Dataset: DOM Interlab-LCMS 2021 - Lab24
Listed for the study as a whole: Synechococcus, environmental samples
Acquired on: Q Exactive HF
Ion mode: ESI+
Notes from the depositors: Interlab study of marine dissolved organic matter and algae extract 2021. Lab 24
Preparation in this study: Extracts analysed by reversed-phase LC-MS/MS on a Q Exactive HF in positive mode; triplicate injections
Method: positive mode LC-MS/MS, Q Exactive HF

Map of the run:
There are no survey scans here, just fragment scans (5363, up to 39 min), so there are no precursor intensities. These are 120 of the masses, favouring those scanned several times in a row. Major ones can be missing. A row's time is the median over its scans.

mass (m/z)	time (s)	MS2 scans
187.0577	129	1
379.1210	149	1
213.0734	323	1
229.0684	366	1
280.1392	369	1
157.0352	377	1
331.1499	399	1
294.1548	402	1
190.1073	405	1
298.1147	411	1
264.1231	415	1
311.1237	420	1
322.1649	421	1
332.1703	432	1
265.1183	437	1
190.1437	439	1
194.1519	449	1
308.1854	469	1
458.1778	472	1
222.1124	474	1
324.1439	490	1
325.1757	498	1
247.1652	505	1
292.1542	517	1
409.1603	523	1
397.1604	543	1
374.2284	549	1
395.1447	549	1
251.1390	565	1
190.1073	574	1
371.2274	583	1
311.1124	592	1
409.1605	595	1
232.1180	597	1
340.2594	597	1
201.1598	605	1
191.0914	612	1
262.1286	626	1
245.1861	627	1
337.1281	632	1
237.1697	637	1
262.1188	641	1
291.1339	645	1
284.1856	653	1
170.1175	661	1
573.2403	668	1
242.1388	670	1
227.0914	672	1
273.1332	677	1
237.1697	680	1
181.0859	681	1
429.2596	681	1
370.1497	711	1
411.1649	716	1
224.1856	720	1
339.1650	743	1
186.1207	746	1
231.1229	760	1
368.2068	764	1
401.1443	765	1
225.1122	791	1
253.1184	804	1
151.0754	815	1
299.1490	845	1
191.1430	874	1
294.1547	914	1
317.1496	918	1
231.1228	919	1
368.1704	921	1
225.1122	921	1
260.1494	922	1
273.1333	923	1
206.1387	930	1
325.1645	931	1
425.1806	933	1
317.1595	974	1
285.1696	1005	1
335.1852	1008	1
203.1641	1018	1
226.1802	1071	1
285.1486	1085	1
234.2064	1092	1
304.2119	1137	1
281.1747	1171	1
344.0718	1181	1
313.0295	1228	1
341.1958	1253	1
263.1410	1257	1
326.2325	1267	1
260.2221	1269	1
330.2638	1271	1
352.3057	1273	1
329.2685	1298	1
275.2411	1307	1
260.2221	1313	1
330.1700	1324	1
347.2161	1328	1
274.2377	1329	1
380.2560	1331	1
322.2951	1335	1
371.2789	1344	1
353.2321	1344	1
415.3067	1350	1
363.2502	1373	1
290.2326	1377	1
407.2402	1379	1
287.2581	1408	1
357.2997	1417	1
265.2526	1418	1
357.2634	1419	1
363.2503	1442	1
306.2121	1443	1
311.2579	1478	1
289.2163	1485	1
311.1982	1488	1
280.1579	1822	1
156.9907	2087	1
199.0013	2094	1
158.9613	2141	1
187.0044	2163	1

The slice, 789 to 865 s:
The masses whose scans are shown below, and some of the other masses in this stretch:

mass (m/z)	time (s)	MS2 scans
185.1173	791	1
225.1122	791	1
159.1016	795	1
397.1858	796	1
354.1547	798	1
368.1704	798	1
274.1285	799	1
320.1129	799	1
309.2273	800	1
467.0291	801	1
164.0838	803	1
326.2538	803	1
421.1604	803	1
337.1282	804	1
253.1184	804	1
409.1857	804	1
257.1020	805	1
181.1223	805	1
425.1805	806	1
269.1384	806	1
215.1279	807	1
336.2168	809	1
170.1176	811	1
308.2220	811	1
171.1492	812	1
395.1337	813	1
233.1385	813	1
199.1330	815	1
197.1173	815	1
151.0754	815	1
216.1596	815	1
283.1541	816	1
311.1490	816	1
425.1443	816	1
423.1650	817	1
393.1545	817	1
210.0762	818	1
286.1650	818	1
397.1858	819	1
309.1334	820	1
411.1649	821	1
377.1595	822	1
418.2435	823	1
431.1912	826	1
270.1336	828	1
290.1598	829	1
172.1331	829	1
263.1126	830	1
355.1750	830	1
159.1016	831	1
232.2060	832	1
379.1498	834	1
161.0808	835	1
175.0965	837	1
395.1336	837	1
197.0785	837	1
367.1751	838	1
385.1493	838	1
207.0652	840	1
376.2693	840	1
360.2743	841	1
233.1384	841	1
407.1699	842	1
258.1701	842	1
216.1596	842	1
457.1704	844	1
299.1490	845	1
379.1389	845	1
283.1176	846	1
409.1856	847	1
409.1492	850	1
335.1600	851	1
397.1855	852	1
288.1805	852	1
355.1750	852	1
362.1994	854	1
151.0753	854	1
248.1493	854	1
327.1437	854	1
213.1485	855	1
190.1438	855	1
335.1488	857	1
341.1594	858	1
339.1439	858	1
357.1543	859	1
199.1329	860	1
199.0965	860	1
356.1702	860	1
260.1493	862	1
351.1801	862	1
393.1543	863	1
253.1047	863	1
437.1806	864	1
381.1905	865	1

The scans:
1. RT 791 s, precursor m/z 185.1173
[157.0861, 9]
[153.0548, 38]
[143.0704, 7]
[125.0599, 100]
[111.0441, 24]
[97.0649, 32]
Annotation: Ion C10H17O3+, likely [M+H]+ of C10H16O3; structure open.
Peak assignments:
- 157.0861 = C8H13O3+ (C2H4 lost)
- 143.0704 = C7H11O3+ (C3H6 lost)
- 125.0599 = C7H9O2+ (C3H8O lost)
- 111.0441 = C6H7O2+ (C4H10O lost)
- 97.0649 = C6H9O+ (C4H8O2 lost)

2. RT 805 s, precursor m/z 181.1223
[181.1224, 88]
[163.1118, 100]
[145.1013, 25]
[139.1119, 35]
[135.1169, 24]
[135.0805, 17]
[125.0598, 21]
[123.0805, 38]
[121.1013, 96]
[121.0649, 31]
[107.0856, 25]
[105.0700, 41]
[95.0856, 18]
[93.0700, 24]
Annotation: The ion is C11H17O2+.
Peak assignments:
- 181.1224 = C11H17O2+ (precursor)
- 163.1118 = C11H15O+ (H2O lost)
- 145.1013 = C11H13+ (2 H2O lost)
- 139.1119 = C9H15O+ (C2H2O lost)
- 135.1169 = C10H15+ (CH2O2 lost)
- 135.0805 = C9H11O+ (C2H6O lost)
- 125.0598 = C7H9O2+ (C4H8 lost)
- 123.0805 = C8H11O+ (C3H6O lost)
- 121.1013 = C9H13+ (C2H4O2 lost)
- 121.0649 = C8H9O+ (C3H8O lost)
- 107.0856 = C8H11+ (C3H6O2 lost)
- 105.0700 = C8H9+ (C3H8O2 lost)
- 95.0856 = C7H11+ (C4H6O2 lost)
- 93.0700 = C7H9+ (C4H8O2 lost)

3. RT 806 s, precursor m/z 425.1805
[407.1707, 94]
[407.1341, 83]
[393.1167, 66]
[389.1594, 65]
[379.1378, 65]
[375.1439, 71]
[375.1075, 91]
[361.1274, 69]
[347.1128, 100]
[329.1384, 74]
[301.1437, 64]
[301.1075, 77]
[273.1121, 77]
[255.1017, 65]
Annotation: The ion is C21H29O9+.
Peak assignments:
- 407.1707 = C21H27O8+ (H2O lost)
- 389.1594 = C21H25O7+ (2 H2O lost)
- 375.1439 = C20H23O7+
- 361.1274 = C19H21O7+
- 347.1128 = C18H19O7+
- 329.1384 = C19H21O5+
- 301.1437 = C18H21O4+ (C3H8O5 lost)
- 273.1121 = C16H17O4+ (C5H12O5 lost)

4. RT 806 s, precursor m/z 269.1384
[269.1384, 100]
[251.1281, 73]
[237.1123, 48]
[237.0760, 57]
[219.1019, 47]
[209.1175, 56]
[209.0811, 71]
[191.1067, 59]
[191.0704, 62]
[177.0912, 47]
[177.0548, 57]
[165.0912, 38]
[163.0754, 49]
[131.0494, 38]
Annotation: The ion is C14H21O5+.
Peak assignments:
- 269.1384 = C14H21O5+ (precursor)
- 251.1281 = C14H19O4+ (H2O lost)
- 237.1123 = C13H17O4+ (CH4O lost)
- 219.1019 = C13H15O3+
- 209.1175 = C12H17O3+ (C2H4O2 lost)
- 209.0811 = C11H13O4+ (C3H8O lost)
- 191.1067 = C12H15O2+ (C2H6O3 lost)
- 191.0704 = C11H11O3+
- 177.0912 = C11H13O2+ (C3H8O3 lost)
- 165.0912 = C10H13O2+ (C4H8O3 lost)
- 163.0754 = C10H11O2+ (C4H10O3 lost)
- 131.0494 = C9H7O+

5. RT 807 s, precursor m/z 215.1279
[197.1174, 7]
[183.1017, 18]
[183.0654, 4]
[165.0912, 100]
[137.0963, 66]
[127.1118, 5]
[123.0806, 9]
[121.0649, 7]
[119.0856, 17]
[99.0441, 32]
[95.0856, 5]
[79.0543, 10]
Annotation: The ion is C11H19O4+.
Peak assignments:
- 197.1174 = C11H17O3+ (H2O lost)
- 183.1017 = C10H15O3+ (CH4O lost)
- 165.0912 = C10H13O2+
- 137.0963 = C9H13O+ (C2H6O3 lost)
- 127.1118 = C8H15O+ (C3H4O3 lost)
- 123.0806 = C8H11O+ (C3H8O3 lost)
- 121.0649 = C8H9O+
- 119.0856 = C9H11+
- 99.0441 = C5H7O2+ (C6H12O2 lost)
- 95.0856 = C7H11+ (C4H8O4 lost)
- 79.0543 = C6H7+ (C5H12O4 lost)

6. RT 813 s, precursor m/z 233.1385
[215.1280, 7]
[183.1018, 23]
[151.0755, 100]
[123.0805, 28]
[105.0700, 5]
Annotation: Ion C11H21O5+, likely [M+H]+ of C11H20O5; structure open.
Peak assignments:
- 215.1280 = C11H19O4+ (H2O lost)
- 183.1018 = C10H15O3+
- 151.0755 = C9H11O2+
- 123.0805 = C8H11O+
- 105.0700 = C8H9+

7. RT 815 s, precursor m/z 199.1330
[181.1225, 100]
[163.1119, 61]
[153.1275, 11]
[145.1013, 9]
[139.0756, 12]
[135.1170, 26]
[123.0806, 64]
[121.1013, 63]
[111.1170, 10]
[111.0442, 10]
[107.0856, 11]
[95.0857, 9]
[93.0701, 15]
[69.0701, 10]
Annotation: The ion is C11H19O3+.
Peak assignments:
- 181.1225 = C11H17O2+ (H2O lost)
- 163.1119 = C11H15O+ (2 H2O lost)
- 153.1275 = C10H17O+ (CH2O2 lost)
- 145.1013 = C11H13+ (3 H2O lost)
- 139.0756 = C8H11O2+ (C3H8O lost)
- 135.1170 = C10H15+ (CH2O2 + H2O lost)
- 123.0806 = C8H11O+ (C3H8O2 lost)
- 121.1013 = C9H13+ (C2H6O3 lost)
- 111.1170 = C8H15+ (C3H4O3 lost)
- 111.0442 = C6H7O2+ (C5H12O lost)
- 107.0856 = C8H11+ (C3H8O3 lost)
- 95.0857 = C7H11+ (C4H8O3 lost)
- 93.0701 = C7H9+ (C4H10O3 lost)
- 69.0701 = C5H9+ (C6H10O3 lost)

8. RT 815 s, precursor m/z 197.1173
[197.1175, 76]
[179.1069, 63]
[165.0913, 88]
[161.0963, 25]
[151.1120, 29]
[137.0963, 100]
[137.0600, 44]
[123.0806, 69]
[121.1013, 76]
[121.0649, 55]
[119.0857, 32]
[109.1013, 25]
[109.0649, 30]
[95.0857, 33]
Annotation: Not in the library, but it fragments like Methyl jasmonate (CCC=CCC1C(=O)CCC1CC(=O)OC) offset by -28.0313 = -C2H4. (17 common, 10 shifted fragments) That gives C11H16O3 ([M+H]+). Treat the relationship as a lead only.
Peak assignments:
- 197.1175 = C11H17O3+ (precursor)
- 179.1069 = C11H15O2+ (H2O lost)
- 165.0913 = C10H13O2+ (CH4O lost)
- 161.0963 = C11H13O+ (2 H2O lost)
- 151.1120 = C10H15O+ (CH2O2 lost)
- 137.0963 = C9H13O+ (C2H4O2 lost)
- 137.0600 = C8H9O2+ (C3H8O lost)
- 123.0806 = C8H11O+ (C3H6O2 lost)
- 121.1013 = C9H13+ (C2H4O3 lost)
- 121.0649 = C8H9O+ (C3H8O2 lost)
- 119.0857 = C9H11+ (C2H6O3 lost)
- 109.1013 = C8H13+ (C3H4O3 lost)
- 109.0649 = C7H9O+ (C4H8O2 lost)
- 95.0857 = C7H11+ (C4H6O3 lost)

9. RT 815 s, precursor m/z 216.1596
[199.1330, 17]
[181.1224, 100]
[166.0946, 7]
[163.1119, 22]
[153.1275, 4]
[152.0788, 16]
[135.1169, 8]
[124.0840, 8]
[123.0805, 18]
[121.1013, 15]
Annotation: Ion C11H22NO3+, likely [M+NH4]+ of C11H18O3; structure open.
Structure candidates for C11H18O3 [M+NH4]+, most likely first:
- 5-(6-oxoheptyl)oxolan-2-one, CC(=O)CCCCCC1CCC(=O)O1: 0.30
- undecane-2,5,10-trione, CC(=O)CCCCC(=O)CCC(C)=O: 0.12
- CC(=O)CCCCC1OC(=O)CC1C (in silico): 0.04
- none of these: 0.54
Peak assignments:
- 199.1330 = C11H19O3+ (NH3 lost)
- 181.1224 = C11H17O2+ (H2O + NH3 lost)
- 163.1119 = C11H15O+ (2 H2O + NH3 lost)
- 153.1275 = C10H17O+ (CH5NO2 lost)
- 135.1169 = C10H15+
- 123.0805 = C8H11O+
- 121.1013 = C9H13+

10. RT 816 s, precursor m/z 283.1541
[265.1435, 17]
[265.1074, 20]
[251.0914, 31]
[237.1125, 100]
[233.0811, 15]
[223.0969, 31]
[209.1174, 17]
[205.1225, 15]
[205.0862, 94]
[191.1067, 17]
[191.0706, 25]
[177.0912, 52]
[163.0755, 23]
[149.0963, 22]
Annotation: Ion C15H23O5+, likely [M+H]+ of C15H22O5; structure open.
Peak assignments:
- 265.1435 = C15H21O4+ (H2O lost)
- 237.1125 = C13H17O4+ (C2H6O lost)
- 223.0969 = C12H15O4+ (C3H8O lost)
- 209.1174 = C12H17O3+ (C3H6O2 lost)
- 205.1225 = C13H17O2+ (C2H6O3 lost)
- 205.0862 = C12H13O3+
- 191.1067 = C12H15O2+ (C3H8O3 lost)
- 177.0912 = C11H13O2+ (C4H10O3 lost)
- 163.0755 = C10H11O2+ (C5H12O3 lost)
- 149.0963 = C10H13O+ (C5H10O4 lost)

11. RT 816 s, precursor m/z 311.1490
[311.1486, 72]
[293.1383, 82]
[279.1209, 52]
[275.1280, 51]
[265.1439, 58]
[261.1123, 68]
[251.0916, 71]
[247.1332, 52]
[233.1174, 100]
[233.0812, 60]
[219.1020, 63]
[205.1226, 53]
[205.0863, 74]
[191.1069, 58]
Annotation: Ion C16H23O6+, likely [M+H]+ of C16H22O6; structure open.
Peak assignments:
- 311.1486 = C16H23O6+ (precursor)
- 293.1383 = C16H21O5+ (H2O lost)
- 275.1280 = C16H19O4+ (2 H2O lost)
- 265.1439 = C15H21O4+ (CH2O2 lost)
- 261.1123 = C15H17O4+
- 251.0916 = C13H15O5+ (C3H8O lost)
- 247.1332 = C15H19O3+ (CH2O2 + H2O lost)
- 233.1174 = C14H17O3+ (C2H6O3 lost)
- 233.0812 = C13H13O4+
- 219.1020 = C13H15O3+ (C3H8O3 lost)
- 205.1226 = C13H17O2+ (C3H6O4 lost)
- 205.0863 = C12H13O3+ (C4H10O3 lost)
- 191.1069 = C12H15O2+ (C4H8O4 lost)

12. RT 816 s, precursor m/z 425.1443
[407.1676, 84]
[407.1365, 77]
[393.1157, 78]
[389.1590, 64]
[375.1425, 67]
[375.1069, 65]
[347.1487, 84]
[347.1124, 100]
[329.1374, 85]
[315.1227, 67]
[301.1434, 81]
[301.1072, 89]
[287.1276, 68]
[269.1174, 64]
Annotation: The ion is C20H25O10+.
Peak assignments:
- 375.1069 = C19H19O8+
- 347.1487 = C19H23O6+ (CH2O4 lost)
- 347.1124 = C18H19O7+ (C2H6O3 lost)
- 315.1227 = C18H19O5+ (C2H6O5 lost)
- 301.1434 = C18H21O4+ (C2H4O6 lost)
- 301.1072 = C17H17O5+ (C3H8O5 lost)
- 287.1276 = C17H19O4+ (C3H6O6 lost)
- 269.1174 = C17H17O3+ (C3H8O7 lost)

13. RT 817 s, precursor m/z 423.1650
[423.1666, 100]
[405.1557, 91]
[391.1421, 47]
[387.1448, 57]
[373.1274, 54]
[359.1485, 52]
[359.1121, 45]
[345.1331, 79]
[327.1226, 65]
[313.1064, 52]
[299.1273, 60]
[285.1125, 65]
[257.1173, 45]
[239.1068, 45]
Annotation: Ion C21H27O9+, likely [M+H]+ of C21H26O9; structure open.
Peak assignments:
- 423.1666 = C21H27O9+ (precursor)
- 405.1557 = C21H25O8+ (H2O lost)
- 387.1448 = C21H23O7+ (2 H2O lost)
- 373.1274 = C20H21O7+
- 359.1485 = C20H23O6+ (CH2O2 + H2O lost)
- 359.1121 = C19H19O7+
- 345.1331 = C19H21O6+ (C2H6O3 lost)
- 327.1226 = C19H19O5+
- 313.1064 = C18H17O5+
- 299.1273 = C18H19O4+ (C3H8O5 lost)
- 285.1125 = C17H17O4+ (C4H10O5 lost)
- 257.1173 = C16H17O3+ (C5H10O6 lost)
- 239.1068 = C16H15O2+ (C5H12O7 lost)

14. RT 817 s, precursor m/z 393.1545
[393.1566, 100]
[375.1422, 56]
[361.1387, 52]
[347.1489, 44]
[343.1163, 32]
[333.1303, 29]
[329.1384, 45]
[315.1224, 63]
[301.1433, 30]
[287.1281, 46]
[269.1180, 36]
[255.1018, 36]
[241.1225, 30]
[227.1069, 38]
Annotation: The ion is C20H25O8+. Possibly formed in the source.
Peak assignments:
- 393.1566 = C20H25O8+ (precursor)
- 347.1489 = C19H23O6+ (CH2O2 lost)
- 329.1384 = C19H21O5+ (CH2O2 + H2O lost)
- 315.1224 = C18H19O5+ (C2H6O3 lost)
- 301.1433 = C18H21O4+ (C2H4O4 lost)
- 287.1281 = C17H19O4+ (C3H6O4 lost)
- 269.1180 = C17H17O3+ (C3H8O5 lost)
- 255.1018 = C16H15O3+ (C4H10O5 lost)
- 241.1225 = C16H17O2+ (C4H8O6 lost)
- 227.1069 = C15H15O2+ (C5H10O6 lost)

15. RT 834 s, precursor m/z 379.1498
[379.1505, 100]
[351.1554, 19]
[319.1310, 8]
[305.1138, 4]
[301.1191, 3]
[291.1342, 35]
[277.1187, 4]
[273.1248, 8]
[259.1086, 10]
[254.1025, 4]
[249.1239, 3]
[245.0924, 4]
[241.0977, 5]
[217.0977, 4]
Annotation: Ion formula probably C18H23N2O7+.
Peak assignments:
- 379.1505 = C18H23N2O7+ (precursor)
- 351.1554 = C17H23N2O6+ (CO lost)
- 305.1138 = C15H17N2O5+ (C3H6O2 lost)
- 301.1191 = C16H17N2O4+ (C2H6O3 lost)
- 291.1342 = C15H19N2O4+ (C3H4O3 lost)
- 277.1187 = C14H17N2O4+ (C4H6O3 lost)
- 259.1086 = C14H15N2O3+ (C4H8O4 lost)
- 254.1025 = C12H16NO5+ (C6H7NO2 lost)
- 249.1239 = C13H17N2O3+ (C5H6O4 lost)
- 245.0924 = C13H13N2O3+ (C5H10O4 lost)
- 241.0977 = C14H13N2O2+ (C4H10O5 lost)
- 217.0977 = C12H13N2O2+ (C6H10O5 lost)

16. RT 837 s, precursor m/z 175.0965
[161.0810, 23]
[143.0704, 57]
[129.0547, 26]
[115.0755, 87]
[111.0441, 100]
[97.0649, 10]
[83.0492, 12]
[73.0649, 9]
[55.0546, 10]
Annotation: Likely Dimethyl adipate, COC(=O)CCCCC(=O)OC (C8H14O4, [M+H]+). Class: Fatty Acyls.
Structure candidates for C8H14O4 [M+H]+, most likely first:
- Dimethyl adipate, COC(=O)CCCCC(=O)OC: 0.76
- none of these: 0.24
Peak assignments:
- 161.0810 = C7H13O4+ (CH2 lost)
- 143.0704 = C7H11O3+ (CH4O lost)
- 129.0547 = C6H9O3+ (C2H6O lost)
- 115.0755 = C6H11O2+ (C2H4O2 lost)
- 111.0441 = C6H7O2+
- 97.0649 = C6H9O+ (C2H6O3 lost)
- 83.0492 = C5H7O+ (C3H8O3 lost)
- 73.0649 = C4H9O+ (C4H6O3 lost)
- 55.0546 = C4H7+ (C4H8O4 lost)

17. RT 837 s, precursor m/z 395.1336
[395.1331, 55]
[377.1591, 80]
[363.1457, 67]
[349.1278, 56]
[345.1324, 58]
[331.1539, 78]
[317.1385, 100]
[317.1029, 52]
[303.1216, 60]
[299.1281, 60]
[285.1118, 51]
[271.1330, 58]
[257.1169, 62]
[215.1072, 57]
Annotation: Ion C19H23O9+, likely [M+H]+ of C19H22O9; structure open.
Peak assignments:
- 395.1331 = C19H23O9+ (precursor)
- 349.1278 = C18H21O7+ (CH2O2 lost)
- 317.1385 = C18H21O5+ (CH2O4 lost)
- 317.1029 = C17H17O6+ (C2H6O3 lost)
- 299.1281 = C18H19O4+ (CH4O5 lost)
- 285.1118 = C17H17O4+ (C2H6O5 lost)
- 271.1330 = C17H19O3+ (C2H4O6 lost)
- 257.1169 = C16H17O3+ (C3H6O6 lost)
- 215.1072 = C14H15O2+ (C5H8O7 lost)

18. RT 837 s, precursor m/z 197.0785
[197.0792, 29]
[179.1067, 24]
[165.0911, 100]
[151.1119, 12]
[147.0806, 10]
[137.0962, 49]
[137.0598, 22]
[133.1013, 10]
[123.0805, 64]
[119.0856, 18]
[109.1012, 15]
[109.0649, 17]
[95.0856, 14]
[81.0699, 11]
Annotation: Ion formula probably C8H14NaO4+. A better scan would help confirm this. Some main peaks are unassigned, so the spectrum may be mixed.

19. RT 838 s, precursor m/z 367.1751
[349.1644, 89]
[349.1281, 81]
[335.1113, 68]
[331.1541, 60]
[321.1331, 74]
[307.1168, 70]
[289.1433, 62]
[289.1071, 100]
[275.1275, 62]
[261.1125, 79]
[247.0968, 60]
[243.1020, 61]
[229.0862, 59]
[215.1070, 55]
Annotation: Ion C19H27O7+, likely [M+H]+ of C19H26O7; structure open.
Peak assignments:
- 349.1644 = C19H25O6+ (H2O lost)
- 331.1541 = C19H23O5+ (2 H2O lost)
- 321.1331 = C17H21O6+ (C2H6O lost)
- 289.1433 = C17H21O4+ (C2H6O3 lost)
- 289.1071 = C16H17O5+
- 275.1275 = C16H19O4+ (C3H8O3 lost)
- 261.1125 = C15H17O4+ (C4H10O3 lost)
- 247.0968 = C14H15O4+ (C5H12O3 lost)
- 215.1070 = C14H15O2+ (C5H12O5 lost)

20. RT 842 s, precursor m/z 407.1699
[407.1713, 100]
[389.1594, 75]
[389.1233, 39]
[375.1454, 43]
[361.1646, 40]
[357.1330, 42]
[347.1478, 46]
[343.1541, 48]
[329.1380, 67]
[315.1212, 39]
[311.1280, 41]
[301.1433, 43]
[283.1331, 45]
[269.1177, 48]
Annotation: Ion C21H27O8+, likely [M+H]+ of C21H26O8; structure open.
Peak assignments:
- 407.1713 = C21H27O8+ (precursor)
- 389.1594 = C21H25O7+ (H2O lost)
- 361.1646 = C20H25O6+ (CH2O2 lost)
- 357.1330 = C20H21O6+
- 343.1541 = C20H23O5+ (CH2O2 + H2O lost)
- 329.1380 = C19H21O5+ (C2H6O3 lost)
- 311.1280 = C19H19O4+
- 301.1433 = C18H21O4+ (C3H6O4 lost)
- 283.1331 = C18H19O3+ (C3H8O5 lost)
- 269.1177 = C17H17O3+ (C4H10O5 lost)

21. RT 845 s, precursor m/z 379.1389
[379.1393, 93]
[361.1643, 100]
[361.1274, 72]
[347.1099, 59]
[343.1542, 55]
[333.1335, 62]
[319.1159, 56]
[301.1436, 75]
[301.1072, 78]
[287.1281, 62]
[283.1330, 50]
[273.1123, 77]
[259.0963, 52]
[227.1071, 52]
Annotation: Ion C19H23O8+, likely [M+H]+ of C19H22O8; structure open.
Peak assignments:
- 379.1393 = C19H23O8+ (precursor)
- 361.1274 = C19H21O7+ (H2O lost)
- 333.1335 = C18H21O6+ (CH2O2 lost)
- 301.1436 = C18H21O4+ (CH2O4 lost)
- 301.1072 = C17H17O5+ (C2H6O3 lost)
- 287.1281 = C17H19O4+ (C2H4O4 lost)
- 283.1330 = C18H19O3+ (CH4O5 lost)
- 273.1123 = C16H17O4+ (C3H6O4 lost)
- 259.0963 = C15H15O4+ (C4H8O4 lost)
- 227.1071 = C15H15O2+ (C4H8O6 lost)

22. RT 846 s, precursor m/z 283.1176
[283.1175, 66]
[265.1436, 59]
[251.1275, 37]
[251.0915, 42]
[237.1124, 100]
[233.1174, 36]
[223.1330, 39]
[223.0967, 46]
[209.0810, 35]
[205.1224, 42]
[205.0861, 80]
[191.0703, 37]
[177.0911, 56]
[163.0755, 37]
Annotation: Ion C14H19O6+, likely [M+H]+ of C14H18O6; structure open.
Peak assignments:
- 283.1175 = C14H19O6+ (precursor)
- 251.0915 = C13H15O5+ (CH4O lost)
- 237.1124 = C13H17O4+ (CH2O2 lost)
- 223.0967 = C12H15O4+ (C2H4O2 lost)
- 209.0810 = C11H13O4+ (C3H6O2 lost)
- 205.1224 = C13H17O2+ (CH2O4 lost)
- 205.0861 = C12H13O3+ (C2H6O3 lost)
- 191.0703 = C11H11O3+ (C3H8O3 lost)
- 177.0911 = C11H13O2+ (C3H6O4 lost)
- 163.0755 = C10H11O2+ (C4H8O4 lost)

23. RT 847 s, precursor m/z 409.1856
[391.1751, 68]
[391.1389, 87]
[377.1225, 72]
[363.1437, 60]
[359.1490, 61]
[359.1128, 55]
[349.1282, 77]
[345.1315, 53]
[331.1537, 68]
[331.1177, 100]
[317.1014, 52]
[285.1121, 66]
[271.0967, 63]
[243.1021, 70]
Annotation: Ion C21H29O8+, likely [M+H]+ of C21H28O8; structure open.
Peak assignments:
- 391.1751 = C21H27O7+ (H2O lost)
- 363.1437 = C19H23O7+ (C2H6O lost)
- 359.1490 = C20H23O6+
- 349.1282 = C18H21O7+ (C3H8O lost)
- 331.1537 = C19H23O5+ (C2H6O3 lost)
- 331.1177 = C18H19O6+
- 243.1021 = C15H15O3+ (C6H14O5 lost)

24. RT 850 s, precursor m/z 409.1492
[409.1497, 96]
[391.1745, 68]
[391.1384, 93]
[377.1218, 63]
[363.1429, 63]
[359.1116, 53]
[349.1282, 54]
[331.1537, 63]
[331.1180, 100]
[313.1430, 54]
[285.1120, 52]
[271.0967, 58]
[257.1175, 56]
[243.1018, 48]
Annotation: Ion C20H25O9+, likely [M+H]+ of C20H24O9; structure open.
Peak assignments:
- 409.1497 = C20H25O9+ (precursor)
- 391.1384 = C20H23O8+ (H2O lost)
- 349.1282 = C18H21O7+ (C2H4O2 lost)
- 331.1537 = C19H23O5+ (CH2O4 lost)
- 331.1180 = C18H19O6+ (C2H6O3 lost)
- 313.1430 = C19H21O4+ (CH4O5 lost)
- 285.1120 = C17H17O4+ (C3H8O5 lost)
- 271.0967 = C16H15O4+ (C4H10O5 lost)
- 257.1175 = C16H17O3+ (C4H8O6 lost)
- 243.1018 = C15H15O3+ (C5H10O6 lost)

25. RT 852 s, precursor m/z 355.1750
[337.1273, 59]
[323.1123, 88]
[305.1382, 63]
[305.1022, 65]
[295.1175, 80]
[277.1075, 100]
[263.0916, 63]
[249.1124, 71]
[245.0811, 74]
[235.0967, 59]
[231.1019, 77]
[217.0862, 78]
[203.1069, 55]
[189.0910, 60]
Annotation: Ion C18H27O7+, likely [M+H]+ of C18H26O7; structure open.
Peak assignments:
- 305.1382 = C17H21O5+
- 295.1175 = C15H19O6+ (C3H8O lost)
- 277.1075 = C15H17O5+
- 249.1124 = C14H17O4+ (C4H10O3 lost)
- 235.0967 = C13H15O4+ (C5H12O3 lost)
- 203.1069 = C13H15O2+ (C5H12O5 lost)
- 189.0910 = C12H13O2+ (C6H14O5 lost)

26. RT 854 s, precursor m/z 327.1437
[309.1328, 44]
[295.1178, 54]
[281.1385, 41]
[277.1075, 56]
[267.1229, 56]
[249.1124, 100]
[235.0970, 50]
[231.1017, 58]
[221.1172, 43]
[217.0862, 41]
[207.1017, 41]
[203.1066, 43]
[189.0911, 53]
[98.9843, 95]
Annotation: Ion C16H23O7+, likely [M+H]+ of C16H22O7; structure open.
Peak assignments:
- 309.1328 = C16H21O6+ (H2O lost)
- 295.1178 = C15H19O6+ (CH4O lost)
- 281.1385 = C15H21O5+ (CH2O2 lost)
- 277.1075 = C15H17O5+
- 267.1229 = C14H19O5+ (C2H4O2 lost)
- 249.1124 = C14H17O4+ (C2H6O3 lost)
- 235.0970 = C13H15O4+ (C3H8O3 lost)
- 231.1017 = C14H15O3+
- 221.1172 = C13H17O3+ (C3H6O4 lost)
- 217.0862 = C13H13O3+
- 207.1017 = C12H15O3+ (C4H8O4 lost)
- 203.1066 = C13H15O2+ (C3H8O5 lost)
- 189.0911 = C12H13O2+ (C4H10O5 lost)

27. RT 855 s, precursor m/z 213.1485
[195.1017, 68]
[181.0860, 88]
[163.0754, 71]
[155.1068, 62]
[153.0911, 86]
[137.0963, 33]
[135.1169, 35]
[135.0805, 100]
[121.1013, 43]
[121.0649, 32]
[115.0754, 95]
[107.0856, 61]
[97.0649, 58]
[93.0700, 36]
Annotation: Ion C12H21O3+, likely [M+H]+ of C12H20O3; structure open.
Peak assignments:
- 155.1068 = C9H15O2+ (C3H6O lost)
- 153.0911 = C9H13O2+ (C3H8O lost)
- 137.0963 = C9H13O+ (C3H8O2 lost)
- 135.1169 = C10H15+ (C2H6O3 lost)
- 135.0805 = C9H11O+
- 121.1013 = C9H13+ (C3H8O3 lost)
- 115.0754 = C6H11O2+ (C6H10O lost)
- 107.0856 = C8H11+ (C4H10O3 lost)
- 97.0649 = C6H9O+ (C6H12O2 lost)
- 93.0700 = C7H9+ (C5H12O3 lost)

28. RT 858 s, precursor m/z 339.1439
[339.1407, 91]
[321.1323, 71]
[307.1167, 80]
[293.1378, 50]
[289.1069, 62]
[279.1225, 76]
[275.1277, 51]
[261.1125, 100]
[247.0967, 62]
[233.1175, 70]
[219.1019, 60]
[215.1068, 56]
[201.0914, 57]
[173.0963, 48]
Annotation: Neutral losses: CH2O2 to 293.1378, C2H4O2 to 279.1225, CH2O2 + H2O to 275.1277.

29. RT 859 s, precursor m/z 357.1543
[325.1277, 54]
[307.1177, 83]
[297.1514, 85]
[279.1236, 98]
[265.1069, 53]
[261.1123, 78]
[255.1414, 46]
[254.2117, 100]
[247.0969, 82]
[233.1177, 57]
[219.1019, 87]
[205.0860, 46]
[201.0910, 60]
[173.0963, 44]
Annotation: Ion C17H25O8+, likely [M+H]+ of C17H24O8; structure open.
Peak assignments:
- 325.1277 = C16H21O7+ (CH4O lost)
- 307.1177 = C16H19O6+
- 279.1236 = C15H19O5+ (C2H6O3 lost)
- 265.1069 = C14H17O5+ (C3H8O3 lost)
- 261.1123 = C15H17O4+
- 247.0969 = C14H15O4+
- 233.1177 = C14H17O3+ (C3H8O5 lost)
- 219.1019 = C13H15O3+ (C4H10O5 lost)
- 205.0860 = C12H13O3+ (C5H12O5 lost)
- 173.0963 = C12H13O+ (C5H12O7 lost)

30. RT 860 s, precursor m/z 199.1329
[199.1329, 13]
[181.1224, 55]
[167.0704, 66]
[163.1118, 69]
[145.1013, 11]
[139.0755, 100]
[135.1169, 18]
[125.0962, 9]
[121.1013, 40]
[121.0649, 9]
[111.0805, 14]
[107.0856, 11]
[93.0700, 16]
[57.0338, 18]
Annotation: Ion C11H19O3+, likely [M+H]+ of C11H18O3; structure open.
Peak assignments:
- 199.1329 = C11H19O3+ (precursor)
- 181.1224 = C11H17O2+ (H2O lost)
- 163.1118 = C11H15O+ (2 H2O lost)
- 145.1013 = C11H13+ (3 H2O lost)
- 139.0755 = C8H11O2+ (C3H8O lost)
- 135.1169 = C10H15+ (CH2O2 + H2O lost)
- 125.0962 = C8H13O+ (C3H6O2 lost)
- 121.1013 = C9H13+ (C2H6O3 lost)
- 121.0649 = C8H9O+
- 111.0805 = C7H11O+ (C4H8O2 lost)
- 107.0856 = C8H11+ (C3H8O3 lost)
- 93.0700 = C7H9+ (C4H10O3 lost)
- 57.0338 = C3H5O+ (C8H14O2 lost)

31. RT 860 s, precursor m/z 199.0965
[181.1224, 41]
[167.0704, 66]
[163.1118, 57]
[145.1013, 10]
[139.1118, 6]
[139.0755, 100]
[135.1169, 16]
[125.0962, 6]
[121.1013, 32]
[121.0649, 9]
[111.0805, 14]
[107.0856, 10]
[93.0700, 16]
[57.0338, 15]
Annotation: Ion C10H15O4+, likely [M+H]+ of C10H14O4; structure open.
Peak assignments:
- 167.0704 = C9H11O3+ (CH4O lost)
- 139.0755 = C8H11O2+ (C2H4O2 lost)
- 125.0962 = C8H13O+ (C2H2O3 lost)
- 121.1013 = C9H13+ (CH2O4 lost)
- 121.0649 = C8H9O+ (C2H6O3 lost)
- 111.0805 = C7H11O+ (C3H4O3 lost)
- 107.0856 = C8H11+ (C2H4O4 lost)
- 93.0700 = C7H9+ (C3H6O4 lost)
- 57.0338 = C3H5O+ (C7H10O3 lost)

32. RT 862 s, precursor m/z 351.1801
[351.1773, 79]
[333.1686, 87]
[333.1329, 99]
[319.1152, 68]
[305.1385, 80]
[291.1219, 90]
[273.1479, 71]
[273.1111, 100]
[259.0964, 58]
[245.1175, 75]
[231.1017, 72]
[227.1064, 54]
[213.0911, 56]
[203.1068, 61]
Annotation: Ion C19H27O6+, likely [M+H]+ of C19H26O6; structure open.
Peak assignments:
- 351.1773 = C19H27O6+ (precursor)
- 305.1385 = C17H21O5+ (C2H6O lost)
- 291.1219 = C16H19O5+ (C3H8O lost)
- 273.1479 = C17H21O3+ (C2H6O3 lost)
- 245.1175 = C15H17O3+ (C4H10O3 lost)
- 231.1017 = C14H15O3+ (C5H12O3 lost)
- 203.1068 = C13H15O2+ (C6H12O4 lost)

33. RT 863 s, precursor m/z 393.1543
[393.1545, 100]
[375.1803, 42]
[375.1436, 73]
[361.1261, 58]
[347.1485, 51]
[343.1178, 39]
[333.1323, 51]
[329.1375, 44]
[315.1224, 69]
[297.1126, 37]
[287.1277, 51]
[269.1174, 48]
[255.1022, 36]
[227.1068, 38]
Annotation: Ion C20H25O8+, likely [M+H]+ of C20H24O8; structure open.
Peak assignments:
- 393.1545 = C20H25O8+ (precursor)
- 375.1436 = C20H23O7+ (H2O lost)
- 347.1485 = C19H23O6+ (CH2O2 lost)
- 343.1178 = C19H19O6+
- 315.1224 = C18H19O5+ (C2H6O3 lost)
- 297.1126 = C18H17O4+
- 287.1277 = C17H19O4+ (C3H6O4 lost)
- 269.1174 = C17H17O3+ (C3H8O5 lost)
- 255.1022 = C16H15O3+ (C4H10O5 lost)
- 227.1068 = C15H15O2+ (C5H10O6 lost)

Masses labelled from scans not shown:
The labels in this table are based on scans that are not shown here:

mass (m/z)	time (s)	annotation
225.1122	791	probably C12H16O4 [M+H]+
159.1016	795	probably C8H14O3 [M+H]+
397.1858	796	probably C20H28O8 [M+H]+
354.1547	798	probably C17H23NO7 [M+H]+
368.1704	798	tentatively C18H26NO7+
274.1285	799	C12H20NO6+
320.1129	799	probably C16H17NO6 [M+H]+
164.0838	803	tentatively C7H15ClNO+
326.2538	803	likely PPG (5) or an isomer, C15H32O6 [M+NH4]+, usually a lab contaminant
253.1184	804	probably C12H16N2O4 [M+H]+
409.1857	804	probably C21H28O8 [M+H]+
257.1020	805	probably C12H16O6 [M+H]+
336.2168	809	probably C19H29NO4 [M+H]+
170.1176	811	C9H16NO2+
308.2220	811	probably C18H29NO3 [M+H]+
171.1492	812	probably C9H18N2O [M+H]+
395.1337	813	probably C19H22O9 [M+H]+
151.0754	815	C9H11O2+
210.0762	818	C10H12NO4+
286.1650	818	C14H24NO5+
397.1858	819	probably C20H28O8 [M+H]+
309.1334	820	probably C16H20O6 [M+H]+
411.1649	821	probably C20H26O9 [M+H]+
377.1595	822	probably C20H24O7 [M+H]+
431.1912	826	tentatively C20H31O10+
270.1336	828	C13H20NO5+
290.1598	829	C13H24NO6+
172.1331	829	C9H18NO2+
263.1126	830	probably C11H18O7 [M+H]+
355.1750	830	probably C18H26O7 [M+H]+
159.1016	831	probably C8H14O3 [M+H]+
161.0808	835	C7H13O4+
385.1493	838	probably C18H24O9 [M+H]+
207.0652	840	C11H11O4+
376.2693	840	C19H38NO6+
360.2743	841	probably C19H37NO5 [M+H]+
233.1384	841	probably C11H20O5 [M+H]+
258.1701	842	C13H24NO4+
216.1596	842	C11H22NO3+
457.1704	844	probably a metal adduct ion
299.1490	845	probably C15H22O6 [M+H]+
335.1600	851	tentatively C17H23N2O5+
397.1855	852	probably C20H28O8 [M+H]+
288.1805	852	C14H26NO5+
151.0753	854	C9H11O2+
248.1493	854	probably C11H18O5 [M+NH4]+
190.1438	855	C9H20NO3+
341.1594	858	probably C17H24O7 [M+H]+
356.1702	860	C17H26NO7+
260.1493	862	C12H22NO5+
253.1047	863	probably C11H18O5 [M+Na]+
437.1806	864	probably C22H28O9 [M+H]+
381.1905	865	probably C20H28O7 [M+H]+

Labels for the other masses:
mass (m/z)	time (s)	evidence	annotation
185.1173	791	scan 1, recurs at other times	probably C10H16O3 [M+H]+ (perhaps background, or a peak's tail)
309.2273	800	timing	probably [M+H]+ of the molecule that gives 326.2538 (likely PPG (5) or an isomer), usually a lab contaminant
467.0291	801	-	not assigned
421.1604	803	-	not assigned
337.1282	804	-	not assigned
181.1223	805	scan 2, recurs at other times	C11H17O2+ (perhaps background, or a peak's tail)
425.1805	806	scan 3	C21H29O9+
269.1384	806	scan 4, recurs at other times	C14H21O5+ (perhaps background, or a peak's tail)
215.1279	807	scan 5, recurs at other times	C11H19O4+ (perhaps background, or a peak's tail)
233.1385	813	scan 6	probably C11H20O5 [M+H]+
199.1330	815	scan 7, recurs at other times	C11H19O3+ (perhaps background, or a peak's tail)
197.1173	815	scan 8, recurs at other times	probably C11H16O3 [M+H]+ (perhaps background, or a peak's tail)
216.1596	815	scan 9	probably C11H18O3 [M+NH4]+
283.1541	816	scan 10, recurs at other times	probably C15H22O5 [M+H]+ (perhaps background, or a peak's tail)
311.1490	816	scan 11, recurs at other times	probably C16H22O6 [M+H]+ (perhaps background, or a peak's tail)
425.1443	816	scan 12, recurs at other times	C20H25O10+ (perhaps background, or a peak's tail)
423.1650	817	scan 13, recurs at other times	probably C21H26O9 [M+H]+ (perhaps background, or a peak's tail)
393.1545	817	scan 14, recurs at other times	probably C20H25O8+ (perhaps background, or a peak's tail)
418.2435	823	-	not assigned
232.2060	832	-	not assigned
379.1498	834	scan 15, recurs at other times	tentatively C18H23N2O7+ (perhaps background, or a peak's tail)
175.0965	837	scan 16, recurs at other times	likely Dimethyl adipate, C8H14O4 [M+H]+, usually a lab contaminant (perhaps background, or a peak's tail)
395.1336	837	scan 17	probably C19H22O9 [M+H]+
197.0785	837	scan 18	tentatively C8H14NaO4+ (the spectrum may be mixed)
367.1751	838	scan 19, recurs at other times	probably C19H26O7 [M+H]+ (perhaps background, or a peak's tail)
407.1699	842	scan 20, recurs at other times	probably C21H26O8 [M+H]+ (perhaps background, or a peak's tail)
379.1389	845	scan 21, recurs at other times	probably C19H22O8 [M+H]+ (perhaps background, or a peak's tail)
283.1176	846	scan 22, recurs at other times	probably C14H18O6 [M+H]+ (perhaps background, or a peak's tail)
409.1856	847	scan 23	probably C21H28O8 [M+H]+
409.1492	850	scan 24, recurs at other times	probably C20H24O9 [M+H]+ (perhaps background, or a peak's tail)
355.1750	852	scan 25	probably C18H26O7 [M+H]+
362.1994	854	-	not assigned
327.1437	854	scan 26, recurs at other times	probably C16H22O7 [M+H]+ (perhaps background, or a peak's tail)
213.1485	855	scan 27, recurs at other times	probably C12H20O3 [M+H]+ (perhaps background, or a peak's tail)
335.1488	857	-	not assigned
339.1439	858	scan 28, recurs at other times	not assigned (perhaps background, or a peak's tail)
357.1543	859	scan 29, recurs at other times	probably C17H24O8 [M+H]+ (perhaps background, or a peak's tail)
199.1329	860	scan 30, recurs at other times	probably C11H18O3 [M+H]+ (perhaps background, or a peak's tail)
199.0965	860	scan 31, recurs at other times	probably C10H14O4 [M+H]+ (perhaps background, or a peak's tail)
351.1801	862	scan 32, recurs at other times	probably C19H26O6 [M+H]+ (perhaps background, or a peak's tail)
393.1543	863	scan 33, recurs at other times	probably C20H24O8 [M+H]+ (perhaps background, or a peak's tail)

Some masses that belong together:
- At 803 s, 2 masses probably come from one molecule, likely PPG (5) or an isomer (C15H32O6), usually a lab contaminant: 326.2538 [M+NH4]+ and 309.2273 [M+H]+.